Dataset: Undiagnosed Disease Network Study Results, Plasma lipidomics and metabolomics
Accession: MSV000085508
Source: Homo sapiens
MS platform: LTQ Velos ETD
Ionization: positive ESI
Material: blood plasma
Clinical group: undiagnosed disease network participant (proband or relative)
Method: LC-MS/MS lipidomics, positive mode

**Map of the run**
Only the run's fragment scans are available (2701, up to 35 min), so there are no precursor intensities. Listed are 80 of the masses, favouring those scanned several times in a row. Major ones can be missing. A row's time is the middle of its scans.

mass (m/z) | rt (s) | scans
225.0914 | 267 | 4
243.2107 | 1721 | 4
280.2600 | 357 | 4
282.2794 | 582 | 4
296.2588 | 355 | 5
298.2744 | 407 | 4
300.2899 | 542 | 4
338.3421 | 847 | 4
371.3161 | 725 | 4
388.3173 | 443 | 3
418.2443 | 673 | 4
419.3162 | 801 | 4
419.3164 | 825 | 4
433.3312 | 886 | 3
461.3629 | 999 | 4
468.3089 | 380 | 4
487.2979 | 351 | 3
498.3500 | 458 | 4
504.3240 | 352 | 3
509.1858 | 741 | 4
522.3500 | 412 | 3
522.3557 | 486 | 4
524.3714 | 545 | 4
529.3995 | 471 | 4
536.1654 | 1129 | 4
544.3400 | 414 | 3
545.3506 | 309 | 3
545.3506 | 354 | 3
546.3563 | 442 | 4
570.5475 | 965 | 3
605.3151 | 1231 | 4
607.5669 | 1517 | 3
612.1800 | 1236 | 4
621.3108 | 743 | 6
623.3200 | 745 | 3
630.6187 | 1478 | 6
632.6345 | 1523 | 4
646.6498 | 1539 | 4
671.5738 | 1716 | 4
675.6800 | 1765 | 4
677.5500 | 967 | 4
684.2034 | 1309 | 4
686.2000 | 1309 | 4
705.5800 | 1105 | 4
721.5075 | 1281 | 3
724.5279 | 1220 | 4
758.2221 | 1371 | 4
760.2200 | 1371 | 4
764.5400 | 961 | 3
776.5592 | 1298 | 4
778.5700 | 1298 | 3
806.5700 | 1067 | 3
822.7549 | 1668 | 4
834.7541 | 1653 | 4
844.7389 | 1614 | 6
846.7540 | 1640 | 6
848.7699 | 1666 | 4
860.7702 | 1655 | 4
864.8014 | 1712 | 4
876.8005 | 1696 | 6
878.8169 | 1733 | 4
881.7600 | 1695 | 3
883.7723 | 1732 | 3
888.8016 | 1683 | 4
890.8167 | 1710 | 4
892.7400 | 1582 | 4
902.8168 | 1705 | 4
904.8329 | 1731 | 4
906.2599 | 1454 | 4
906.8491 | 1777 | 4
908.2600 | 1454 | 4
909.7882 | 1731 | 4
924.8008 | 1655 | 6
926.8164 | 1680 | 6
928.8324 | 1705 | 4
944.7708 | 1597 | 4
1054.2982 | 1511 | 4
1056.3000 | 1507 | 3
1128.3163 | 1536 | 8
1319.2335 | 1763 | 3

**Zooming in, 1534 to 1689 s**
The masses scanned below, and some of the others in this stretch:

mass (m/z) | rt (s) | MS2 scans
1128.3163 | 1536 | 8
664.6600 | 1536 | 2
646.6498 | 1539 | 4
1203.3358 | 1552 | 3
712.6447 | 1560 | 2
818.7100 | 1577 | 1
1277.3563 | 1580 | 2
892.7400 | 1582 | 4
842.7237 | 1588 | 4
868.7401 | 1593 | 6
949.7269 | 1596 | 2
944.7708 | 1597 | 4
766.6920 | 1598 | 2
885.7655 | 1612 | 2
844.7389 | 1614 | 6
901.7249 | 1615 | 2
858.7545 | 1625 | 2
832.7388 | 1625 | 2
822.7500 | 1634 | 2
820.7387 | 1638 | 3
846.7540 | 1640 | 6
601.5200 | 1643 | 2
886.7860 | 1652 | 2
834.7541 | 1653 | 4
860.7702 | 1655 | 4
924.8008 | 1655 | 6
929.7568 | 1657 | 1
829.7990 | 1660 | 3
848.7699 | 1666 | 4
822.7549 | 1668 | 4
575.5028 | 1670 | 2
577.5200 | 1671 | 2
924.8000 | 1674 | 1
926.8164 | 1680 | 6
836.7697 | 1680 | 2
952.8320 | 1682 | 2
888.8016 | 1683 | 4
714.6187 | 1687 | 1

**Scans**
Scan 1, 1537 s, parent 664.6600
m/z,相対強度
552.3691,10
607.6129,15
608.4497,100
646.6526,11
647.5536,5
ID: Tentative composition C43H86NO3+. This scan alone may not settle the call. Much of the strong signal is not assigned to this ion.

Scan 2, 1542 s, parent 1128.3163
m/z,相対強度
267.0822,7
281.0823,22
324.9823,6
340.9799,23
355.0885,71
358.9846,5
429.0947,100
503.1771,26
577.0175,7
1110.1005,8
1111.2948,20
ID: Likely siloxane background ion. This scan alone may not settle the call. (p = 0.93)

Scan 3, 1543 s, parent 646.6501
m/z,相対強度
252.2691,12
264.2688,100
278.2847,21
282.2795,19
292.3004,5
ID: Level 3: Cer 18:1;O2/25:0 | C43H85NO3 | [M+H-H2O]+. Double-bond positions are not determined.
Fragment ions: m/z 252.2691 C17H34N+; m/z 264.2688 C18H34N+; m/z 278.2847 C19H36N+; m/z 282.2795 C18H36NO+; m/z 292.3004 C20H38N+

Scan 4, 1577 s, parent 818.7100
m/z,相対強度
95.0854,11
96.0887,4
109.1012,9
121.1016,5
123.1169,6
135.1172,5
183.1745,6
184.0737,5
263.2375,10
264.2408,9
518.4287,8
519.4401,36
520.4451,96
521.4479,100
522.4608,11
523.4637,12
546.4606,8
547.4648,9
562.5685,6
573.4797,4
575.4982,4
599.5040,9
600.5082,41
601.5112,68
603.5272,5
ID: By mass alone: 123.1169 C9H15+, 109.1012 C8H13+, 95.0854 C7H11+.

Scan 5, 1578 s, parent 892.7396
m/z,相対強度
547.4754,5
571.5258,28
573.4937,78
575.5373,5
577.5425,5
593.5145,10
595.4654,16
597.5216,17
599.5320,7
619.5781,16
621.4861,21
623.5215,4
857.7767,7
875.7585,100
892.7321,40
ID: triacylglycerol; TG 54:8; C57H94O6; [M+NH4]+.
Fragment ions: m/z 571.5258 C42H67+; m/z 593.5145 C37H69O5+; m/z 621.4861 C41H65O4+; m/z 892.7321 C57H98NO6+ precursor

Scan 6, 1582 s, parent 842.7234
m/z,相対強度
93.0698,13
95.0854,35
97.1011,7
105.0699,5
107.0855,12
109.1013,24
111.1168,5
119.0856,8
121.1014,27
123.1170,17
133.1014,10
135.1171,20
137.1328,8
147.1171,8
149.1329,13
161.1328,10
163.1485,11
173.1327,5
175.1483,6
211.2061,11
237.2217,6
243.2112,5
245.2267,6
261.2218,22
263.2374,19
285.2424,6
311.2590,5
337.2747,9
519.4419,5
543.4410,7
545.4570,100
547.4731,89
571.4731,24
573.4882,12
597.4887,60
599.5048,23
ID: Lipid: TG 50:5 (C53H92O6, [M+NH4]+). Only the total of carbons and double bonds is known.
Fragment ions: m/z 93.0698 C7H9+; m/z 95.0854 C7H11+; m/z 97.1011 C7H13+; m/z 105.0699 C8H9+; m/z 107.0855 C8H11+; m/z 109.1013 C8H13+; m/z 111.1168 C8H15+; m/z 119.0856 C9H11+; m/z 121.1014 C9H13+; m/z 123.1170 C9H15+; m/z 133.1014 C10H13+; m/z 135.1171 C10H15+; m/z 137.1328 C10H17+; m/z 147.1171 C11H15+; m/z 149.1329 C11H17+; m/z 161.1328 C12H17+; m/z 163.1485 C12H19+; m/z 173.1327 C13H17+; m/z 175.1483 C13H19+; m/z 211.2061 C14H27O+; m/z 237.2217 C16H29O+; m/z 243.2112 C18H27+; m/z 245.2267 C18H29+; m/z 261.2218 C18H29O+; m/z 263.2374 C18H31O+; m/z 285.2424 C17H33O3+; m/z 311.2590 C19H35O3+; m/z 337.2747 C21H37O3+; m/z 519.4419 C33H59O4+; m/z 543.4410 C35H59O4+; m/z 545.4570 C35H61O4+; m/z 547.4731 C35H63O4+; m/z 571.4731 C37H63O4+; m/z 573.4882 C37H65O4+; m/z 597.4887 C39H65O4+; m/z 599.5048 C39H67O4+

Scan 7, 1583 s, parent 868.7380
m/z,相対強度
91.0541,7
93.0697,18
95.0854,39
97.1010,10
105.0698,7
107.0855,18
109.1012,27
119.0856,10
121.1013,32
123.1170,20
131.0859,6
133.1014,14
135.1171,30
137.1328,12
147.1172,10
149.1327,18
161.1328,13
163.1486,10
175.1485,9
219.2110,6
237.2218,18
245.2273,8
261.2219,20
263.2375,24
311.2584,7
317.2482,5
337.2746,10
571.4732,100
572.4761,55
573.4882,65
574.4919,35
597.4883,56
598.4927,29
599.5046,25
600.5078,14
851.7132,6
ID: triacylglycerol; TG 52:6; C55H94O6; [M+NH4]+.
Fragment ions: m/z 91.0541 C7H7+; m/z 93.0697 C7H9+; m/z 95.0854 C7H11+; m/z 97.1010 C7H13+; m/z 105.0698 C8H9+; m/z 107.0855 C8H11+; m/z 109.1012 C8H13+; m/z 119.0856 C9H11+; m/z 121.1013 C9H13+; m/z 123.1170 C9H15+; m/z 131.0859 C10H11+; m/z 133.1014 C10H13+; m/z 135.1171 C10H15+; m/z 137.1328 C10H17+; m/z 147.1172 C11H15+; m/z 149.1327 C11H17+; m/z 161.1328 C12H17+; m/z 163.1486 C12H19+; m/z 175.1485 C13H19+; m/z 219.2110 C16H27+; m/z 237.2218 C16H29O+; m/z 245.2273 C18H29+; m/z 261.2219 C18H29O+; m/z 263.2375 C18H31O+; m/z 311.2584 C19H35O3+; m/z 317.2482 C21H33O2+; m/z 337.2746 C21H37O3+; m/z 571.4732 C37H63O4+; m/z 573.4882 C37H65O4+; m/z 597.4883 C39H65O4+; m/z 599.5046 C39H67O4+; m/z 851.7132 C55H95O6+ loss of NH3

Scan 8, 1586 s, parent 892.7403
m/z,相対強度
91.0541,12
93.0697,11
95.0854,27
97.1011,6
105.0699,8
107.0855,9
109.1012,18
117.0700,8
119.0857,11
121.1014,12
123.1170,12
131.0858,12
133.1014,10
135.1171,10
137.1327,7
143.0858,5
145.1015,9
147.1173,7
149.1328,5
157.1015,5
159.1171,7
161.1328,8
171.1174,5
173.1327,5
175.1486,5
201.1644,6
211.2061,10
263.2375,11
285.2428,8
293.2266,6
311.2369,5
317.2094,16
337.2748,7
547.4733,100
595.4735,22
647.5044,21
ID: triacylglycerol; TG 54:8; C57H94O6; [M+NH4]+. Sum composition; the individual chains are not resolved.
Fragment ions: m/z 91.0541 C7H7+; m/z 93.0697 C7H9+; m/z 95.0854 C7H11+; m/z 97.1011 C7H13+; m/z 105.0699 C8H9+; m/z 107.0855 C8H11+; m/z 109.1012 C8H13+; m/z 117.0700 C9H9+; m/z 119.0857 C9H11+; m/z 121.1014 C9H13+; m/z 123.1170 C9H15+; m/z 131.0858 C10H11+; m/z 133.1014 C10H13+; m/z 135.1171 C10H15+; m/z 137.1327 C10H17+; m/z 143.0858 C11H11+; m/z 145.1015 C11H13+; m/z 147.1173 C11H15+; m/z 149.1328 C11H17+; m/z 157.1015 C12H13+; m/z 159.1171 C12H15+; m/z 161.1328 C12H17+; m/z 171.1174 C13H15+; m/z 173.1327 C13H17+; m/z 175.1486 C13H19+; m/z 201.1644 C15H21+; m/z 211.2061 C14H27O+; m/z 263.2375 C18H31O+; m/z 285.2428 C17H33O3+; m/z 293.2266 C22H29+; m/z 311.2369 C22H31O+; m/z 337.2748 C21H37O3+; m/z 547.4733 C35H63O4+; m/z 595.4735 C39H63O4+; m/z 647.5044 C43H67O4+

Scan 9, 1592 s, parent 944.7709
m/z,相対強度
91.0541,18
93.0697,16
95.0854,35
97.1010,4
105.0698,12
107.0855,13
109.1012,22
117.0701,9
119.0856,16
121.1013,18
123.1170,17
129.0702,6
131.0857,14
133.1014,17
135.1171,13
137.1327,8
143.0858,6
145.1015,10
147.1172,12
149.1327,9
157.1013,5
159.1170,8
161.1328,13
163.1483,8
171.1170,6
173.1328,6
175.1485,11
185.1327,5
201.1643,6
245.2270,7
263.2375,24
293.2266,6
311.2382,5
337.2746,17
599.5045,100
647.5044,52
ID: [M+NH4]+ of TG 58:10, C61H98O6 (rule-based lipid annotation). Sum composition; the individual chains are not resolved.
Fragment ions: m/z 91.0541 C7H7+; m/z 93.0697 C7H9+; m/z 95.0854 C7H11+; m/z 97.1010 C7H13+; m/z 105.0698 C8H9+; m/z 107.0855 C8H11+; m/z 109.1012 C8H13+; m/z 117.0701 C9H9+; m/z 119.0856 C9H11+; m/z 121.1013 C9H13+; m/z 123.1170 C9H15+; m/z 129.0702 C10H9+; m/z 131.0857 C10H11+; m/z 133.1014 C10H13+; m/z 135.1171 C10H15+; m/z 137.1327 C10H17+; m/z 143.0858 C11H11+; m/z 145.1015 C11H13+; m/z 147.1172 C11H15+; m/z 149.1327 C11H17+; m/z 157.1013 C12H13+; m/z 159.1170 C12H15+; m/z 161.1328 C12H17+; m/z 163.1483 C12H19+; m/z 171.1170 C13H15+; m/z 173.1328 C13H17+; m/z 175.1485 C13H19+; m/z 185.1327 C14H17+; m/z 201.1643 C15H21+; m/z 245.2270 C18H29+; m/z 263.2375 C18H31O+; m/z 293.2266 C22H29+; m/z 311.2382 C22H31O+; m/z 337.2746 C21H37O3+; m/z 599.5045 C39H67O4+; m/z 647.5044 C43H67O4+

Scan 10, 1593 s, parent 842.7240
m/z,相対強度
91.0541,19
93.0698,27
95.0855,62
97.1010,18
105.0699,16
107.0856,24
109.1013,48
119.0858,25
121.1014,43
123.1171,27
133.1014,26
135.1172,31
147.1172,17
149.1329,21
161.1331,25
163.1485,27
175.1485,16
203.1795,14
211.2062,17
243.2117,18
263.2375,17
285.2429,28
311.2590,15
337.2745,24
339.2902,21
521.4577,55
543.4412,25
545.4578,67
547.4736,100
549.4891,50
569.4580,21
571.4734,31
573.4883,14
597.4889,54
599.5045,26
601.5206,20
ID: [M+NH4]+ of TG 50:5, C53H92O6 (rule-based lipid annotation). Sum composition; the individual chains are not resolved.
Fragment ions: m/z 91.0541 C7H7+; m/z 93.0698 C7H9+; m/z 95.0855 C7H11+; m/z 97.1010 C7H13+; m/z 105.0699 C8H9+; m/z 107.0856 C8H11+; m/z 109.1013 C8H13+; m/z 119.0858 C9H11+; m/z 121.1014 C9H13+; m/z 123.1171 C9H15+; m/z 133.1014 C10H13+; m/z 135.1172 C10H15+; m/z 147.1172 C11H15+; m/z 149.1329 C11H17+; m/z 161.1331 C12H17+; m/z 163.1485 C12H19+; m/z 175.1485 C13H19+; m/z 203.1795 C15H23+; m/z 211.2062 C14H27O+; m/z 243.2117 C18H27+; m/z 263.2375 C18H31O+; m/z 285.2429 C17H33O3+; m/z 311.2590 C19H35O3+; m/z 337.2745 C21H37O3+; m/z 339.2902 C21H39O3+; m/z 521.4577 C33H61O4+; m/z 543.4412 C35H59O4+; m/z 545.4578 C35H61O4+; m/z 547.4736 C35H63O4+; m/z 549.4891 C35H65O4+; m/z 569.4580 C37H61O4+; m/z 571.4734 C37H63O4+; m/z 573.4883 C37H65O4+; m/z 597.4889 C39H65O4+; m/z 599.5045 C39H67O4+; m/z 601.5206 C39H69O4+

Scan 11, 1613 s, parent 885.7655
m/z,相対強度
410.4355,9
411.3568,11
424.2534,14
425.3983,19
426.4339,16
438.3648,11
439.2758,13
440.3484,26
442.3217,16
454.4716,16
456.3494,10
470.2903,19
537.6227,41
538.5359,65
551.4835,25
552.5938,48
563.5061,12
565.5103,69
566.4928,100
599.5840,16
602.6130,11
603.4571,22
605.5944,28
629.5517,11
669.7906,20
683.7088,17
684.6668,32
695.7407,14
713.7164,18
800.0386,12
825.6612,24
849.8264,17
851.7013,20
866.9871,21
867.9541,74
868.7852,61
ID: Ion formula C55H101N2O6+; adduct and structure open. This ion alone may not settle the call. (p = 0.93).
Fragment ions: m/z 410.4355 C27H56NO+; m/z 411.3568 C24H47N2O3+; m/z 425.3983 C27H53O3+; m/z 442.3217 C32H42O+•; m/z 470.2903 C28H40NO5+; m/z 538.5359 C38H68N+; m/z 551.4835 C38H63O2+; m/z 565.5103 C38H65N2O+; m/z 566.4928 C38H64NO2+; m/z 629.5517 C41H73O4+; m/z 683.7088 C48H91O+; m/z 684.6668 C46H86NO2+

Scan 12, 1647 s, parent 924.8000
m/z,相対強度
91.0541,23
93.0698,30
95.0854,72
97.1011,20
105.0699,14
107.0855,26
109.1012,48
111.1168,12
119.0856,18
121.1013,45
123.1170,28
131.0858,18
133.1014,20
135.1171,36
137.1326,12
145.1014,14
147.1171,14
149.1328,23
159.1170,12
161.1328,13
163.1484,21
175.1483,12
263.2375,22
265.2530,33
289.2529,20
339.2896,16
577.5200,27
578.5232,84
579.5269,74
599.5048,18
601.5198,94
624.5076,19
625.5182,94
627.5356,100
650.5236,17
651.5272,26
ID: Level 3: TG 56:6 | C59H102O6 | [M+NH4]+. Only the total of carbons and double bonds is known.
Fragment ions: m/z 91.0541 C7H7+; m/z 93.0698 C7H9+; m/z 95.0854 C7H11+; m/z 97.1011 C7H13+; m/z 105.0699 C8H9+; m/z 107.0855 C8H11+; m/z 109.1012 C8H13+; m/z 111.1168 C8H15+; m/z 119.0856 C9H11+; m/z 121.1013 C9H13+; m/z 123.1170 C9H15+; m/z 131.0858 C10H11+; m/z 133.1014 C10H13+; m/z 135.1171 C10H15+; m/z 137.1326 C10H17+; m/z 145.1014 C11H13+; m/z 147.1171 C11H15+; m/z 149.1328 C11H17+; m/z 159.1170 C12H15+; m/z 161.1328 C12H17+; m/z 163.1484 C12H19+; m/z 175.1483 C13H19+; m/z 263.2375 C18H31O+; m/z 265.2530 C18H33O+; m/z 289.2529 C20H33O+; m/z 339.2896 C21H39O3+; m/z 577.5200 C37H69O4+; m/z 599.5048 C39H67O4+; m/z 601.5198 C39H69O4+; m/z 625.5182 C41H69O4+; m/z 627.5356 C41H71O4+

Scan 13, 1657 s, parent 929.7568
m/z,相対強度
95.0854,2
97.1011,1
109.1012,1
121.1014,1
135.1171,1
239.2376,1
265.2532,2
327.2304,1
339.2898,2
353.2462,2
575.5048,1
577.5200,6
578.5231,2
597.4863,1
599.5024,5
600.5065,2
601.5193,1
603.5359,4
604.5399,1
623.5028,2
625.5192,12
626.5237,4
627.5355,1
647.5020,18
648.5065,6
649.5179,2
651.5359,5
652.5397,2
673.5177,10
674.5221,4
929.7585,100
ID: Elutes with scan 12, and the two masses fit one molecule, C59H102O6, as [M+NH4]+ there and [M+Na]+ here. So this ion is probably C59H102NaO6+.
Fragment ions: m/z 95.0854 C7H11+; m/z 97.1011 C7H13+; m/z 109.1012 C8H13+; m/z 121.1014 C9H13+; m/z 135.1171 C10H15+; m/z 239.2376 C16H31O+; m/z 265.2532 C18H33O+; m/z 327.2304 C20H32NaO2+; m/z 339.2898 C21H39O3+; m/z 353.2462 C22H34NaO2+; m/z 575.5048 C37H67O4+; m/z 577.5200 C37H69O4+; m/z 603.5359 C39H71O4+; m/z 627.5355 C41H71O4+; m/z 651.5359 C43H71O4+; m/z 673.5177 C43H70NaO4+; m/z 929.7585 C59H102NaO6+ precursor

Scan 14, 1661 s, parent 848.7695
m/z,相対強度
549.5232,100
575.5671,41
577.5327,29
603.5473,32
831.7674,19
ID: Tentative composition C53H102NO6+.
Fragment ions: m/z 549.5232 C36H69O3+; m/z 831.7674 C53H101NO5+•

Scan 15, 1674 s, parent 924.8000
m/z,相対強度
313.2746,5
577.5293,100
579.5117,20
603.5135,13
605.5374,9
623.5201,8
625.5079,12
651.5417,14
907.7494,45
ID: Ion formula C59H106NO6+; adduct and structure open. This scan alone may not settle the call.

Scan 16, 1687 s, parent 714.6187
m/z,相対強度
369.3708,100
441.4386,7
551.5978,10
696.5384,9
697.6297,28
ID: Tentative composition C49H80NO2+. This scan alone may not settle the call.

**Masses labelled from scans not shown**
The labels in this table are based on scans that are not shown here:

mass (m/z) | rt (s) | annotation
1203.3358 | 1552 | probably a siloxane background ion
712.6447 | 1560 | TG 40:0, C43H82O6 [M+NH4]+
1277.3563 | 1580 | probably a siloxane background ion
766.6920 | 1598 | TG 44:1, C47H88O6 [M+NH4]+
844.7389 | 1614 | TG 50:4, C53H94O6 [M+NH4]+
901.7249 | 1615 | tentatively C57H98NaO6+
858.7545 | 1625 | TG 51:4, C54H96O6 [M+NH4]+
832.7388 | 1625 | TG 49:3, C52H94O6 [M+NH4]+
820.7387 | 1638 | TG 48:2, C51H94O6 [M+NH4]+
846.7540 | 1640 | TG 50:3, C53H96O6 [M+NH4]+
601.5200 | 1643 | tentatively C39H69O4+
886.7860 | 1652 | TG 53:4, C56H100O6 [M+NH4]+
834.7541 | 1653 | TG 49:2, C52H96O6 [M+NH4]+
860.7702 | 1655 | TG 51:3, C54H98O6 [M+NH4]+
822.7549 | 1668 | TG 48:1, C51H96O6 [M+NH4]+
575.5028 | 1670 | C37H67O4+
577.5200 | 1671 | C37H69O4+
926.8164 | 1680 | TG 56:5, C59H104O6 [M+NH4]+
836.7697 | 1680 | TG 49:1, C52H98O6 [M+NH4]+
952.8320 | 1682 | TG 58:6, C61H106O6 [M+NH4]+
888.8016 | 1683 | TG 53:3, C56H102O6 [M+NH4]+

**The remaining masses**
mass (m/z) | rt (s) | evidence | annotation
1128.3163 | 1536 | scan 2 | probably a siloxane background ion
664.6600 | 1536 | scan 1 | tentatively C43H86NO3+ (the spectrum may be mixed)
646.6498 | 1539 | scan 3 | Cer 18:1;O2/25:0, C43H85NO3 [M+H-H2O]+
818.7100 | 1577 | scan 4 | no label
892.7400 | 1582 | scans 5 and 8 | TG 54:8, C57H94O6 [M+NH4]+
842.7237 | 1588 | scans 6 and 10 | TG 50:5, C53H92O6 [M+NH4]+
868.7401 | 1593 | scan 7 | TG 52:6, C55H94O6 [M+NH4]+
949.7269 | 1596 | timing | probably [M+Na]+ of the molecule that gives 944.7708 (TG 58:10)
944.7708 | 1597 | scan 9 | TG 58:10, C61H98O6 [M+NH4]+
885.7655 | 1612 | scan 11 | probably C55H101N2O6+
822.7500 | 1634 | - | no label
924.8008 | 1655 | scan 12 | TG 56:6, C59H102O6 [M+NH4]+
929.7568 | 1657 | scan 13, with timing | probably [M+Na]+ of the molecule that gives 924.8008 (TG 56:6)
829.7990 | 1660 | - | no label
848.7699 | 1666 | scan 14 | tentatively C53H102NO6+
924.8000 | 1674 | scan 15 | probably C59H106NO6+
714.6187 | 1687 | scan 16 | tentatively C49H80NO2+

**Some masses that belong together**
- At 1597 s, 2 masses probably come from one molecule, TG 58:10 (C61H98O6): 944.7708 [M+NH4]+ and 949.7269 [M+Na]+.
- At 1655 s, 2 masses probably come from one molecule, TG 56:6 (C59H102O6): 924.8008 [M+NH4]+ and 929.7568 [M+Na]+.